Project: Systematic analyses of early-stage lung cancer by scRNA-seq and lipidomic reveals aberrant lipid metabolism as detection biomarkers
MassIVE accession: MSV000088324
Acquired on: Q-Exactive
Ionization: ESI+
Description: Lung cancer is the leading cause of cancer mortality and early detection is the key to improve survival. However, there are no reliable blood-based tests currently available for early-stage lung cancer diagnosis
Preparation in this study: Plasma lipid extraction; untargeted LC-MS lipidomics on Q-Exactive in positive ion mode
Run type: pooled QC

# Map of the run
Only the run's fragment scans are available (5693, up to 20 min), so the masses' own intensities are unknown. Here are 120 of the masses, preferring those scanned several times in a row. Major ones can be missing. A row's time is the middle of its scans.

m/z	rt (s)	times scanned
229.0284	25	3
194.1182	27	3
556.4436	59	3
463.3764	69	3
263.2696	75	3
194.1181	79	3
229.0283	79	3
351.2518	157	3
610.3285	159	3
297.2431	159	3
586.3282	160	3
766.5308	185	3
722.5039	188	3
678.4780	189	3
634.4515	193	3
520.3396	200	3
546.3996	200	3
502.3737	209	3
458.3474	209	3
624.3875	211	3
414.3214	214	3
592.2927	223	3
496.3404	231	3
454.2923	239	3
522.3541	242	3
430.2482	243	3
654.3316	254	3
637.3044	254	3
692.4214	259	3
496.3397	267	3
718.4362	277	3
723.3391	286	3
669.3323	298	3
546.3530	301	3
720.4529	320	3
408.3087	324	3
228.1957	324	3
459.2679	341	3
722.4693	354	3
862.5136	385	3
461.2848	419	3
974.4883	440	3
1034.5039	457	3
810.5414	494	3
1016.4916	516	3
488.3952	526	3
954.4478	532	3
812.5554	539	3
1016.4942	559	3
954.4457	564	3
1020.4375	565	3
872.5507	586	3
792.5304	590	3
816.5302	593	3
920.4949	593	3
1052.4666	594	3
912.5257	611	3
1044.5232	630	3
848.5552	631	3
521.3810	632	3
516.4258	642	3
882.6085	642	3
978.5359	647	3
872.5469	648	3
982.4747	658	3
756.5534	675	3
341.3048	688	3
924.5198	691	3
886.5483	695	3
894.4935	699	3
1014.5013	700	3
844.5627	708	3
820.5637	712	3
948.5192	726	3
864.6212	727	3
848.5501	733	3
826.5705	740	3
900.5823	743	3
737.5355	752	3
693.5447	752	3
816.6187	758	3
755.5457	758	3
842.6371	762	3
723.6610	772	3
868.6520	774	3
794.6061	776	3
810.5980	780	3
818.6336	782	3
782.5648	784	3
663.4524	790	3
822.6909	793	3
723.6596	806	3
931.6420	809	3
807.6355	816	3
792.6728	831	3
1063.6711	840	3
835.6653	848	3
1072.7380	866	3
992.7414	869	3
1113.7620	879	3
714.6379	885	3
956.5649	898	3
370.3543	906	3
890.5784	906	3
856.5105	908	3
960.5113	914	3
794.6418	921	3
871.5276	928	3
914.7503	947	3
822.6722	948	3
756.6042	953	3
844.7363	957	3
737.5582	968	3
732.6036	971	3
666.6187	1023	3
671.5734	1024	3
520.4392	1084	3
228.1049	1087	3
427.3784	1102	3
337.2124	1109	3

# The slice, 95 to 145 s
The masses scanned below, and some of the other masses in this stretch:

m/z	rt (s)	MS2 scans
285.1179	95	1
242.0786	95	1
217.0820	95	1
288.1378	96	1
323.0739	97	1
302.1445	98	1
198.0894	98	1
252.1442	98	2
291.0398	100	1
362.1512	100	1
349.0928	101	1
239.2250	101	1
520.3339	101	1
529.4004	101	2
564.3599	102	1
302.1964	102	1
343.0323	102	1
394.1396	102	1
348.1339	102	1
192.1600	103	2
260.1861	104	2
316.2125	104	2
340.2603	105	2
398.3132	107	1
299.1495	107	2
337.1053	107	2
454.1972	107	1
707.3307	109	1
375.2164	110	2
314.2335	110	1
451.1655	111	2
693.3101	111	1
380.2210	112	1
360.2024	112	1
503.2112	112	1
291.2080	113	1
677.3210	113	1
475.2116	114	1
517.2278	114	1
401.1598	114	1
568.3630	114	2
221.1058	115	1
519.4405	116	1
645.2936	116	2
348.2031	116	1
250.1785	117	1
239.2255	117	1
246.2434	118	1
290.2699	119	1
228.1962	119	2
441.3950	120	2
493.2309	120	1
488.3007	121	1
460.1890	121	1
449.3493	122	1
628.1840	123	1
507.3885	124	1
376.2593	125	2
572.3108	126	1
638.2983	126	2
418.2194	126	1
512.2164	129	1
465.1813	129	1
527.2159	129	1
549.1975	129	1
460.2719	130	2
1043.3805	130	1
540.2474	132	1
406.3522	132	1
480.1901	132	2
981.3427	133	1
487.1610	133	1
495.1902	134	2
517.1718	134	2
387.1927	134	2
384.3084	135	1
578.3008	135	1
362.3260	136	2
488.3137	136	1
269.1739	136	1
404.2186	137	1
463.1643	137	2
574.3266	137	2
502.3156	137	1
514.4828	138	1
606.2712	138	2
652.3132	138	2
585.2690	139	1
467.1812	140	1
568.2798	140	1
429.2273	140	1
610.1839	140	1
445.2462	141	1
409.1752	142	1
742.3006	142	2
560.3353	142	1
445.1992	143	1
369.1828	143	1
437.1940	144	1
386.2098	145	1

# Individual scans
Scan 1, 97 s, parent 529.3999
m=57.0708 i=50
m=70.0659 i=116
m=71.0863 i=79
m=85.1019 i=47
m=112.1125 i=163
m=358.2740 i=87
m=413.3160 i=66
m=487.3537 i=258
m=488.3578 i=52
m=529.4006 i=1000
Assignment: [M]+ of C32H53N2O4. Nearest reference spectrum Rocuronium, C=CC[N+]1(C2CC3C4CCC5CC(O)C(N6CCOCC6)CC5(C)C4CCC3(C)C2OC(C)=O)CCCC1; the fit is partial, so an isomer is as likely. Class: Steroids and steroid derivatives.
Peaks:
529.4006 = precursor
487.3537 = C29H47N2O4+ (loss of C3H6)
413.3160 = C26H41N2O2+ (loss of C6H12O2)
358.2740 = C23H36NO2+ (loss of C9H17NO2)
112.1125 = C7H14N+
70.0659 = C4H8N+

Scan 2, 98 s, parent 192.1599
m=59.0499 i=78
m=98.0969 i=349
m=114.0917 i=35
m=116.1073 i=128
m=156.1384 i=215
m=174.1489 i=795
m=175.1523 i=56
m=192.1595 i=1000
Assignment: Triisopropanolamine, C9H21NO3, [M+H]+, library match (level 2). SMILES CC(O)CN(CC(C)O)CC(C)O.
Peaks:
192.1595 = precursor
174.1489 = C9H20NO2+ (loss of H2O)
156.1384 = C9H18NO+ (loss of 2 H2O)
116.1073 = C6H14NO+ (loss of C3H8O2)
114.0917 = C6H12NO+
98.0969 = C6H12N+
59.0499 = C3H7O+ (loss of C6H15NO2)

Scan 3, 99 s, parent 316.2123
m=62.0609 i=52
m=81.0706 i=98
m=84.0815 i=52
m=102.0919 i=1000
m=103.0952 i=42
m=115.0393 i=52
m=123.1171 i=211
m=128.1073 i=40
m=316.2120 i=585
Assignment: Likely formula C16H29NO5 ([M+H]+, ion C16H30NO5+). Estimated probability 0.91.
Peaks:
316.2120 = precursor
128.1073 = C7H14NO+ (loss of C9H16O4)
123.1171 = C9H15+ (loss of C7H15NO5)
115.0393 = C5H7O3+
102.0919 = C5H12NO+
84.0815 = C5H10N+
81.0706 = C6H9+
62.0609 = C2H8NO+
Possible structures for C16H29NO5 [M+H]+ (probability):
COC(=O)CCC(=O)OCCN1C(C)(C)CC(O)CC1(C)C: 0.11
CC1(C)CC(OC(=O)CCCC(=O)O)CC(C)(C)N1CCO (in silico): 0.03
COC(=O)CCC(=O)OC1CC(C)(C)N(CCO)C(C)(C)C1 (in silico): 0.03
not listed: 0.83

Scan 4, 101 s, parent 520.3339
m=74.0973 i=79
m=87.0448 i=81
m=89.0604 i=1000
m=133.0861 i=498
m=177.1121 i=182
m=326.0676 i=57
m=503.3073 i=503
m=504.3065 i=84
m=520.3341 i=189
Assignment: Composition C22H50NO12+; not identified further. Estimated probability 0.98.
Peaks:
520.3341 = precursor
504.3065 = C21H46NO12+ (loss of CH4)
503.3073 = C22H47O12+ (loss of NH3)
177.1121 = C8H17O4+
133.0861 = C6H13O3+
89.0604 = C4H9O2+
87.0448 = C4H7O2+

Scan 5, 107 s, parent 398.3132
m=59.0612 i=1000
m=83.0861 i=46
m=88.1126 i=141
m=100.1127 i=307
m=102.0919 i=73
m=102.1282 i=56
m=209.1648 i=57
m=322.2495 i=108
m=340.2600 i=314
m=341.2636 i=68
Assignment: Fragments with one fitting formula: 102.1282 C6H16N+, 100.1127 C6H14N+, 88.1126 C5H14N+, 59.0612 C2H7N2+. Candidate ion formulas, none certain: C20H40N5O3+ 0.10. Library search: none.

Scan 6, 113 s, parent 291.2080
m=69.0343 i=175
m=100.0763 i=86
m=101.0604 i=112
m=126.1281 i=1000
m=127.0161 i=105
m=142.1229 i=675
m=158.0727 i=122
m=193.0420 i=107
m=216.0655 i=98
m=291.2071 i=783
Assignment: Ion formula probably C17H27N2O2+. Estimated probability 0.53.
Peaks:
291.2071 = precursor
158.0727 = C11H10O+•
142.1229 = C8H16NO+ (loss of C9H11NO)
126.1281 = C8H16N+ (loss of C9H11NO2)
101.0604 = C5H9O2+ (loss of C12H18N2)
100.0763 = C5H10NO+ (loss of C12H17NO)
69.0343 = C4H5O+
Possible structures for C17H26N2O2 [M+H]+ (probability):
CCC[N+]1([O-])CCCCC1C(=O)Nc1c(C)cccc1C (in silico): 0.09
3-Hydroxy Ropivacaine, CCCN1CCCCC1C(=O)Nc1c(C)ccc(O)c1C: 0.08
not listed: 0.83

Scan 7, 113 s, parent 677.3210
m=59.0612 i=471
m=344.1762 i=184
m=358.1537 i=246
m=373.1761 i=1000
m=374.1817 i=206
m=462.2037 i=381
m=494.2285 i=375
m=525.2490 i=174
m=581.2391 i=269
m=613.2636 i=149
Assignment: Ion formula probably C36H45N4O9+. Estimated probability 0.74.
Peaks:
494.2285 = C27H32N3O6+ (loss of C9H13NO3)
462.2037 = C26H28N3O5+
373.1761 = C20H25N2O5+
358.1537 = C19H22N2O5+•
344.1762 = C22H22N3O+
59.0612 = C2H7N2+

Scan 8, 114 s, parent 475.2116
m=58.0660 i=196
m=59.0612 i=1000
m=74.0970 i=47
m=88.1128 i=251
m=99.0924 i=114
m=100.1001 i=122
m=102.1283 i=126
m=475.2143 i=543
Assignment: Fragments with one fitting formula: 102.1283 C6H16N+, 99.0924 C5H11N2+, 88.1128 C5H14N+, 59.0612 C2H7N2+, 58.0660 C3H8N+. No formula scored well. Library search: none.

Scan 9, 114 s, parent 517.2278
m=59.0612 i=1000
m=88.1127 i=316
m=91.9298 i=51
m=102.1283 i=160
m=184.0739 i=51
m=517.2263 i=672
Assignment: Fragments with one fitting formula: 102.1283 C6H16N+, 88.1127 C5H14N+, 59.0612 C2H7N2+. No formula scored well. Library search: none.

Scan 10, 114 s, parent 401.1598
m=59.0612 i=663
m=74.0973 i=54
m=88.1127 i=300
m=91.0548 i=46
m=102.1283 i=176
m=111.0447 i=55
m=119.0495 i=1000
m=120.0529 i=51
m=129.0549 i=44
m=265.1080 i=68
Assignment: Likely formula C22H24O7 ([M+H]+, ion C22H25O7+). Much of the strong signal is not assigned to this ion.

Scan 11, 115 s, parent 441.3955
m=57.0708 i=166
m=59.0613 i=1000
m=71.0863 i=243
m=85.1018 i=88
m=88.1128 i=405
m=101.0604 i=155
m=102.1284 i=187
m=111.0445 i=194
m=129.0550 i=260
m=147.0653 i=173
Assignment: Likely formula C27H52O4 ([M+H]+, ion C27H53O4+). Much of the strong signal is not assigned to this ion.

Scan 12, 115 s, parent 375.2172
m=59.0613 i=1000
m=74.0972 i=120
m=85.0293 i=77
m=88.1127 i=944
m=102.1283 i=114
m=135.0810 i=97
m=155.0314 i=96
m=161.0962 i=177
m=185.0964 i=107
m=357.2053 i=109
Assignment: Composition C22H31O5+; not identified further. Much of the strong signal is not assigned to this ion.

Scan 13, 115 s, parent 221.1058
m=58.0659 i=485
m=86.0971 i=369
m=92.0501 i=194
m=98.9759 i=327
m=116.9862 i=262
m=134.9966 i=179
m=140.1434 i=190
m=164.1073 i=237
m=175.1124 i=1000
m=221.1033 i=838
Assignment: Fragments with one fitting formula: 140.1434 C9H18N+, 92.0501 C6H6N+, 86.0971 C5H12N+, 58.0659 C3H8N+. No formula scored well. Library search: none.

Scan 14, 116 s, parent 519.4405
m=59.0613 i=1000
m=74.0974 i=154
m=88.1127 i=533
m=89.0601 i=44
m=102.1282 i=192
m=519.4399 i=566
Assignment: Ion formula probably C31H60NaO4+. Another ion of the same compound would help confirm this. Much of the strong signal is not assigned to this ion.

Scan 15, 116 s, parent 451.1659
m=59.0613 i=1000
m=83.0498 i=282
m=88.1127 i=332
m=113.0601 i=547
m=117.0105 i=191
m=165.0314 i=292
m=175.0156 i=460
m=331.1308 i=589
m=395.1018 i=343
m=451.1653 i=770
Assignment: Fragments with one fitting formula: 88.1127 C5H14N+, 83.0498 C5H7O+, 59.0613 C2H7N2+. No formula scored well. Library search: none.

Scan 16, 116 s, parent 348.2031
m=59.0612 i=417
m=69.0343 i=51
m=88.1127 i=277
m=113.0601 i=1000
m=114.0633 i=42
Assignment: Ion formula probably C16H30NO7+. Estimated probability 0.86.
Peaks:
113.0601 = C6H9O2+
69.0343 = C4H5O+

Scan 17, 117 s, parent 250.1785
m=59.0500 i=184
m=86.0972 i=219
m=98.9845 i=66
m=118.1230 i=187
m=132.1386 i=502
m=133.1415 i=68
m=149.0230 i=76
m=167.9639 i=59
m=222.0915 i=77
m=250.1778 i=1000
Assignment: Ion formula probably C13H25NNaO2+. Another ion of the same compound would help confirm this. Estimated probability 0.66.
Peaks:
250.1778 = precursor
132.1386 = C7H18NO+ (loss of C6H7NaO)
118.1230 = C6H16NO+ (loss of C7H9NaO)
86.0972 = C5H12N+ (loss of C8H13NaO2)
59.0500 = C3H7O+ (loss of C10H18NNaO)

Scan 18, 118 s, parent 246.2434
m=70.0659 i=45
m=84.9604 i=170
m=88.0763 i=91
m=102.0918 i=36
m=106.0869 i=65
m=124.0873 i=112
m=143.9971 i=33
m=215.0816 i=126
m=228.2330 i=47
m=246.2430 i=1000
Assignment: Composition C14H32NO2+; not identified further.

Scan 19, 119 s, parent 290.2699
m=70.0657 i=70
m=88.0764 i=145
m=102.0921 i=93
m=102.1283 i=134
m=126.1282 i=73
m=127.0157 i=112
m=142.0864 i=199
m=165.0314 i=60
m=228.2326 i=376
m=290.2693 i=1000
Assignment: Likely 2-[decyl-[2-(2-hydroxyethoxy)ethyl]amino]ethanol, CCCCCCCCCCN(CCO)CCOCCO or a close isomer (C16H35NO3, [M+H]+). Estimated probability 0.73.
Peaks:
290.2693 = precursor
228.2326 = C14H30NO+ (loss of C2H6O2)
126.1282 = C8H16N+
102.1283 = C6H16N+ (loss of C10H20O3)
102.0921 = C5H12NO+ (loss of C11H24O2)
88.0764 = C4H10NO+
70.0657 = C4H8N+

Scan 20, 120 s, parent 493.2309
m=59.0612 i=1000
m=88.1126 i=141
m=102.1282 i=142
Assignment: Fragments with one fitting formula: 102.1282 C6H16N+, 88.1126 C5H14N+, 59.0612 C2H7N2+. Candidate ion formulas, none certain: C21H38N2O9P+ 0.16. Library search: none.

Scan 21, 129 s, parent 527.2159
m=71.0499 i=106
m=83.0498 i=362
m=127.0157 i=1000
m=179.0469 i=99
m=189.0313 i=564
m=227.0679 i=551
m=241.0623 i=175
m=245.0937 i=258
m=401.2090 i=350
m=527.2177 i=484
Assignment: Likely formula C22H40O10P2 ([M+H]+, ion C22H41O10P2+). Estimated probability 0.91.
Peaks:
527.2177 = precursor
401.2090 = C20H34O6P+ (loss of C2H7O4P)
245.0937 = C11H18O4P+
241.0623 = C11H14O4P+
227.0679 = C7H16O6P+
189.0313 = C7H10O4P+
179.0469 = C6H12O4P+
127.0157 = C2H8O4P+
83.0498 = C5H7O+
71.0499 = C4H7O+
Possible structures for C22H40O10P2 [M+H]+ (probability):
COP(=O)(OC)OCC(CO)(CO)COP(=O)(OC)Oc1ccc(C(C)(C)C)cc1C(C)(C)C (in silico): 0.13
COP(=O)(OC)OCC(CO)(CO)COP(=O)(OC)Oc1c(C(C)(C)C)cccc1C(C)(C)C (in silico): 0.04
not listed: 0.83

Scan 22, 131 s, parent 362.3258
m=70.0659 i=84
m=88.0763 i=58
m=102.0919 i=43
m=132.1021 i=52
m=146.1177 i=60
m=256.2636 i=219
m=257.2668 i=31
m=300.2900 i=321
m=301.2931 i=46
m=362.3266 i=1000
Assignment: Composition C20H44NO4+; not identified further. Estimated probability 0.97. Class: Organonitrogen compounds.
Peaks:
362.3266 = precursor
300.2900 = C18H38NO2+ (loss of C2H6O2)
256.2636 = C16H34NO+ (loss of C4H10O3)
146.1177 = C7H16NO2+
132.1021 = C6H14NO2+
102.0919 = C5H12NO+
88.0763 = C4H10NO+
70.0659 = C4H8N+

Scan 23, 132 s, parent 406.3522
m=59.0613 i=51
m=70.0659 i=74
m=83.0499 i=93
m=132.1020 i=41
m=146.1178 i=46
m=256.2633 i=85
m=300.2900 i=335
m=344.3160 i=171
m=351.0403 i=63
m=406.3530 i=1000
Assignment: Composition C22H48NO5+; not identified further. Estimated probability 0.94. Class: Organonitrogen compounds.
Peaks:
406.3530 = precursor
344.3160 = C20H42NO3+ (loss of C2H6O2)
300.2900 = C18H38NO2+ (loss of C4H10O3)
256.2633 = C16H34NO+ (loss of C6H14O4)
146.1178 = C7H16NO2+
132.1020 = C6H14NO2+
83.0499 = C5H7O+
70.0659 = C4H8N+

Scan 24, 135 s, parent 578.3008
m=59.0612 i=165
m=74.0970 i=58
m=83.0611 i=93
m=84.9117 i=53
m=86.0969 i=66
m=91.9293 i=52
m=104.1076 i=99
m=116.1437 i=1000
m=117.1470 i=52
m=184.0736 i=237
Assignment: Fragments with one fitting formula: 116.1437 C7H18N+, 104.1076 C5H14NO+, 86.0969 C5H12N+, 83.0611 C4H7N2+, 74.0970 C4H12N+, 59.0612 C2H7N2+. No formula scored well. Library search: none.

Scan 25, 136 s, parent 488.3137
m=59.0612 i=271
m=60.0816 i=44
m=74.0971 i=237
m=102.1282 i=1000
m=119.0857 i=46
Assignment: Fragments with one fitting formula: 102.1282 C6H16N+, 74.0971 C4H12N+, 59.0612 C2H7N2+. No formula scored well. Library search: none.

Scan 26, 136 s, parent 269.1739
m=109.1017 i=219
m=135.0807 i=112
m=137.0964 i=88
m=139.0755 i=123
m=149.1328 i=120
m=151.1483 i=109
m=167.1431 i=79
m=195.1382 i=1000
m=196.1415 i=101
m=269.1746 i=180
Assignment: Likely formula C15H24O4 ([M+H]+, ion C15H25O4+). Estimated probability 0.90.
Peaks:
269.1746 = precursor
195.1382 = C12H19O2+ (loss of C3H6O2)
167.1431 = C11H19O+ (loss of C4H6O3)
151.1483 = C11H19+ (loss of C4H6O4)
149.1328 = C11H17+ (loss of C4H8O4)
139.0755 = C8H11O2+ (loss of C7H14O2)
137.0964 = C9H13O+ (loss of C6H12O3)
135.0807 = C9H11O+ (loss of C6H14O3)
109.1017 = C8H13+ (loss of C7H12O4)

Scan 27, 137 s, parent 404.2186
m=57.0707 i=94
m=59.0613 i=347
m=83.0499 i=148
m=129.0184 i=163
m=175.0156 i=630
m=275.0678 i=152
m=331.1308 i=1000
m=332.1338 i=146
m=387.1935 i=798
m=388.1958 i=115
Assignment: Likely metal adduct ion. Estimated probability 0.57.

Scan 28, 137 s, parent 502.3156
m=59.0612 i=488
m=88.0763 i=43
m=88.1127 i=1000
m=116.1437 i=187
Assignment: Fragments with one fitting formula: 116.1437 C7H18N+, 88.1127 C5H14N+, 59.0612 C2H7N2+. No formula scored well. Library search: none.

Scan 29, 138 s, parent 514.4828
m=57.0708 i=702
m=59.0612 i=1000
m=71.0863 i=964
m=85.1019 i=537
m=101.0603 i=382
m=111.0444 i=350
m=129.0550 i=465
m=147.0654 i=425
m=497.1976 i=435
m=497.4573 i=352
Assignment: Composition C31H64NO4+; not identified further. Estimated probability 1.00.
Peaks:
497.4573 = C31H61O4+ (loss of NH3)
147.0654 = C6H11O4+
129.0550 = C6H9O3+
111.0444 = C6H7O2+
101.0603 = C5H9O2+
85.1019 = C6H13+
71.0863 = C5H11+
57.0708 = C4H9+

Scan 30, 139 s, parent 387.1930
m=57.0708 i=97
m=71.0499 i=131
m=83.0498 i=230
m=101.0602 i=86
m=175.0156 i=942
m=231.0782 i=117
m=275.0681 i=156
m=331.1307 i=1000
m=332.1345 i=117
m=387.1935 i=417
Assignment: Ion formula probably C21H27N2O5+. Estimated probability 0.75.
Peaks:
387.1935 = precursor
331.1307 = C17H19N2O5+ (loss of C4H8)
275.0681 = C13H11N2O5+ (loss of C8H16)
231.0782 = C12H11N2O3+ (loss of C9H16O2)
101.0602 = C5H9O2+
83.0498 = C5H7O+
71.0499 = C4H7O+
57.0708 = C4H9+

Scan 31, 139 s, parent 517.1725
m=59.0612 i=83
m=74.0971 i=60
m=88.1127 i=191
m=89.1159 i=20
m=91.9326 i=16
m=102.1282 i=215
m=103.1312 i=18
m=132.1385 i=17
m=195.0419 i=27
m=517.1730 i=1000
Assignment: Fragments with one fitting formula: 132.1385 C7H18NO+, 102.1282 C6H16N+, 88.1127 C5H14N+, 74.0971 C4H12N+, 59.0612 C2H7N2+. No formula scored well. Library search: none.

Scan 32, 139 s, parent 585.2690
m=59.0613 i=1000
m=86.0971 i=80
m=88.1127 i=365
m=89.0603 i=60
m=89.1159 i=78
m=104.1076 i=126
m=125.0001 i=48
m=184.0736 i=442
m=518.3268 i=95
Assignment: Fragments with one fitting formula: 104.1076 C5H14NO+, 89.0603 C4H9O2+, 88.1127 C5H14N+, 86.0971 C5H12N+, 59.0613 C2H7N2+. No formula scored well. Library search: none.

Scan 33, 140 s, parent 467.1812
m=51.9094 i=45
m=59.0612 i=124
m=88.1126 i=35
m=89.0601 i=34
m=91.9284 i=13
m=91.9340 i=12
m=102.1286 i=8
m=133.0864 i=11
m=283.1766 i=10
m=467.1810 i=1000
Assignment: Fragments with one fitting formula: 102.1286 C6H16N+, 89.0601 C4H9O2+, 88.1126 C5H14N+, 59.0612 C2H7N2+. No formula scored well. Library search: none.

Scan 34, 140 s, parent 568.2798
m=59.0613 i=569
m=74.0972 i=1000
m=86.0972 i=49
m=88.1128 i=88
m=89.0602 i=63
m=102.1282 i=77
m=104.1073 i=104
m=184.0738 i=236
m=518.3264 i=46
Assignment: Fragments with one fitting formula: 104.1073 C5H14NO+, 102.1282 C6H16N+, 89.0602 C4H9O2+, 88.1128 C5H14N+, 74.0972 C4H12N+, 59.0613 C2H7N2+. No formula scored well. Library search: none.

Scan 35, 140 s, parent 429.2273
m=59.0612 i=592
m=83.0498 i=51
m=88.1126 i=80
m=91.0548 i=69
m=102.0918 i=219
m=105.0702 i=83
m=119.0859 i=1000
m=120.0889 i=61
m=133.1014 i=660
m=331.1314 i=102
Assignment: Ion formula probably C25H33O6+. This scan alone may not settle the call. Estimated probability 0.73.
Peaks:
133.1014 = C10H13+
119.0859 = C9H11+
105.0702 = C8H9+
91.0548 = C7H7+
83.0498 = C5H7O+

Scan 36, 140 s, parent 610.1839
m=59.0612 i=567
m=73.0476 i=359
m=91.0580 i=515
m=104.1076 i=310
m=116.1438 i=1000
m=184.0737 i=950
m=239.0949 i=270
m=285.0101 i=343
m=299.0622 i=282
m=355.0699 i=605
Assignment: Likely siloxane background ion. This scan alone may not settle the call. Estimated probability 0.93.

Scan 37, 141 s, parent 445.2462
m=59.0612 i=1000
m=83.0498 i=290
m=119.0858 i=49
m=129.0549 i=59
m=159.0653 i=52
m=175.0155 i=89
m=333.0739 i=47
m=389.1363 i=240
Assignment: Fragments with one fitting formula: 83.0498 C5H7O+, 59.0612 C2H7N2+. No formula scored well. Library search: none.

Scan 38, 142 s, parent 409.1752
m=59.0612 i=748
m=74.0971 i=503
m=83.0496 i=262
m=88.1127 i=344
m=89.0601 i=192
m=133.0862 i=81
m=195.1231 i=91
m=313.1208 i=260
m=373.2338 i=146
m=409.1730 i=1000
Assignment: Candidate ion formulas, none certain: C23H25N2O5+ 0.64. Top candidate: [M+H]+ of C23H24N2O5. Assuming C23H25N2O5+: fragment formulas: 313.1208 C17H17N2O4+, 88.1127 C5H14N+, 83.0496 C5H7O+, 74.0971 C4H12N+, 59.0612 C2H7N2+. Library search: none.

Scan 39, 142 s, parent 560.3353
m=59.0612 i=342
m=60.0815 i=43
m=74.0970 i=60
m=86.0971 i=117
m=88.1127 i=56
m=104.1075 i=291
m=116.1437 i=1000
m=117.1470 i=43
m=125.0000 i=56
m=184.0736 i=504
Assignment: Fragments with one fitting formula: 116.1437 C7H18N+, 104.1075 C5H14NO+, 88.1127 C5H14N+, 86.0971 C5H12N+, 74.0970 C4H12N+, 59.0612 C2H7N2+. No formula scored well. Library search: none.

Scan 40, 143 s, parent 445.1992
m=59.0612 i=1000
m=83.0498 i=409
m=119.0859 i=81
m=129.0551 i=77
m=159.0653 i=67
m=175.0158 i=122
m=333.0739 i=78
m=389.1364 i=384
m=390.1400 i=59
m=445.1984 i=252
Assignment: Fragments with one fitting formula: 119.0859 C9H11+, 83.0498 C5H7O+, 59.0612 C2H7N2+. Candidate ion formulas, none certain: C19H30N6NaO3S+ 0.25. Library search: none.

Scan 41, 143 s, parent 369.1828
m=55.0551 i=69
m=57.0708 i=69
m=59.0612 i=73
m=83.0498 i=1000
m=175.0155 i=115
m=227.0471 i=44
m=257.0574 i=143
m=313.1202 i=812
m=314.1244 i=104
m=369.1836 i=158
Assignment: Ion formula probably C21H25N2O4+. This scan alone may not settle the call. Estimated probability 0.64.
Peaks:
369.1836 = precursor
313.1202 = C17H17N2O4+ (loss of C4H8)
257.0574 = C13H9N2O4+ (loss of C8H16)
227.0471 = C12H7N2O3+ (loss of C9H18O)
83.0498 = C5H7O+
59.0612 = C2H7N2+
57.0708 = C4H9+
55.0551 = C4H7+

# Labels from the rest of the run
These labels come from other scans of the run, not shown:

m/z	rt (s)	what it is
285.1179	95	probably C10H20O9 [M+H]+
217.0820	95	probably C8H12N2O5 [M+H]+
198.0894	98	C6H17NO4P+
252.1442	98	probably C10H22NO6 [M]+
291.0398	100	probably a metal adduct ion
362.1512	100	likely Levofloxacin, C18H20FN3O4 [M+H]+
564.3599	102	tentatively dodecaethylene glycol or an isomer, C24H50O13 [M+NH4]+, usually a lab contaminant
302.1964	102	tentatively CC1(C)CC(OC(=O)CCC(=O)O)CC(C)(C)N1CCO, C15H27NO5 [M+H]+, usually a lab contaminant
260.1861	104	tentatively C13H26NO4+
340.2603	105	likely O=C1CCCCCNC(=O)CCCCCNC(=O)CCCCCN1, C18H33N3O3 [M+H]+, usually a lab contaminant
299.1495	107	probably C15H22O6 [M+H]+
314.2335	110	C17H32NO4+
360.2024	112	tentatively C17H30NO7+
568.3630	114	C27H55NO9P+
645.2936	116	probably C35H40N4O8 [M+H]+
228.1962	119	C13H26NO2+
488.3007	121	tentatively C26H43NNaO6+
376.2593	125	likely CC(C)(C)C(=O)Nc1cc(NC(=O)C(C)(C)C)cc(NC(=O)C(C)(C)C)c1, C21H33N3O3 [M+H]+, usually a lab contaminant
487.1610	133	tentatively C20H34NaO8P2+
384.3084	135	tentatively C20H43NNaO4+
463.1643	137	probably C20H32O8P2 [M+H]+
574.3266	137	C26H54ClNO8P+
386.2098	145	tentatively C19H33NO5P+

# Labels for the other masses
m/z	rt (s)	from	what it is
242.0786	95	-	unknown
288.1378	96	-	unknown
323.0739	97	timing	probably [M+K]+ of the molecule that gives 285.1179 (C10H20O9)
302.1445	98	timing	probably [M+NH4]+ of the molecule that gives 285.1179 (C10H20O9)
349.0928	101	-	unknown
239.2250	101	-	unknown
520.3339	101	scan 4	C22H50NO12+
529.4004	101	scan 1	tentatively Rocuronium or an isomer, C32H53N2O4 [M]+
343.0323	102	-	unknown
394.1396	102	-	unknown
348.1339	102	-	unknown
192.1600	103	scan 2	putatively Triisopropanolamine, C9H21NO3 [M+H]+, usually a lab contaminant
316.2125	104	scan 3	probably C16H29NO5 [M+H]+
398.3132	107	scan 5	unknown
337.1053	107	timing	probably [M+K]+ of the molecule that gives 299.1495 (C15H22O6)
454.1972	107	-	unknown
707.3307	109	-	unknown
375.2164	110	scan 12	probably C22H31O5+ (the spectrum may be mixed)
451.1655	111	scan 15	unknown
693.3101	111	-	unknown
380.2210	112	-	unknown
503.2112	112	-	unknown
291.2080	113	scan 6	tentatively C17H27N2O2+
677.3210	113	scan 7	tentatively C36H45N4O9+
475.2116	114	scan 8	unknown
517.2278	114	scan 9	unknown
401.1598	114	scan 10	probably C22H24O7 [M+H]+ (the spectrum may be mixed)
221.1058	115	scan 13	unknown
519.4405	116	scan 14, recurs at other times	tentatively C31H60NaO4+ (the spectrum may be mixed) (perhaps background, or a peak's tail)
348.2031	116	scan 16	tentatively C16H30NO7+
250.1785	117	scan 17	tentatively C13H25NNaO2+
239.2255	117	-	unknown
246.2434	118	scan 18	probably C14H32NO2+
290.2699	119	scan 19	likely 2-[decyl-[2-(2-hydroxyethoxy)ethyl]amino]ethanol or an isomer, C16H35NO3 [M+H]+, usually a lab contaminant
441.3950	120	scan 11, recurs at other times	probably C27H52O4 [M+H]+ (the spectrum may be mixed) (perhaps background, or a peak's tail)
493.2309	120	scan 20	unknown
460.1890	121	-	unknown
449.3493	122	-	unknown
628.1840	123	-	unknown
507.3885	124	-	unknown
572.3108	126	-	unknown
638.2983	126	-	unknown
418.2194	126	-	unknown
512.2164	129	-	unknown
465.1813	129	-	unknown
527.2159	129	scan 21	probably C22H40O10P2 [M+H]+
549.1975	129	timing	probably [M+Na]+ of the molecule that gives 527.2159 (C22H40O10P2)
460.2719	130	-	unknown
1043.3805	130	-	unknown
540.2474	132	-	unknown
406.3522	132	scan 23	C22H48NO5+
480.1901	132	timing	probably [M+NH4]+ of the molecule that gives 463.1643 (C20H32O8P2)
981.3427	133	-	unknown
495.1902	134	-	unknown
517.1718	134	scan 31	unknown
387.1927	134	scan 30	tentatively C21H27N2O5+
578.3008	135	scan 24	unknown
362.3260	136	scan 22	C20H44NO4+
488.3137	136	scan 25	unknown
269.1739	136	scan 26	probably C15H24O4 [M+H]+
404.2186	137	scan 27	probably a metal adduct ion
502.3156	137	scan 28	unknown
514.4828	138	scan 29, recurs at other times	C31H64NO4+ (perhaps background, or a peak's tail)
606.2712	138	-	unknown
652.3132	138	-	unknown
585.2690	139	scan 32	unknown
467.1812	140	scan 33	unknown
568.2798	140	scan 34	unknown
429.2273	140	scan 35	tentatively C25H33O6+
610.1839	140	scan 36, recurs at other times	probably a siloxane background ion (perhaps background, or a peak's tail)
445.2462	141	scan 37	unknown
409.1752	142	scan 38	unknown
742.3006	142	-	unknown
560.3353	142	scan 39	unknown
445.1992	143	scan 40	unknown
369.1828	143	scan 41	tentatively C21H25N2O4+
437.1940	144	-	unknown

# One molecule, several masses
- At 95 s, 3 masses probably come from one molecule, C10H20O9: 285.1179 [M+H]+, 302.1445 [M+NH4]+ and 323.0739 [M+K]+.
- At 107 s, 2 masses probably come from one molecule, C15H22O6: 299.1495 [M+H]+ and 337.1053 [M+K]+.
- At 129 s, 2 masses probably come from one molecule, C22H40O10P2: 527.2159 [M+H]+ and 549.1975 [M+Na]+.
- At 137 s, 2 masses probably come from one molecule, C20H32O8P2: 463.1643 [M+H]+ and 480.1901 [M+NH4]+.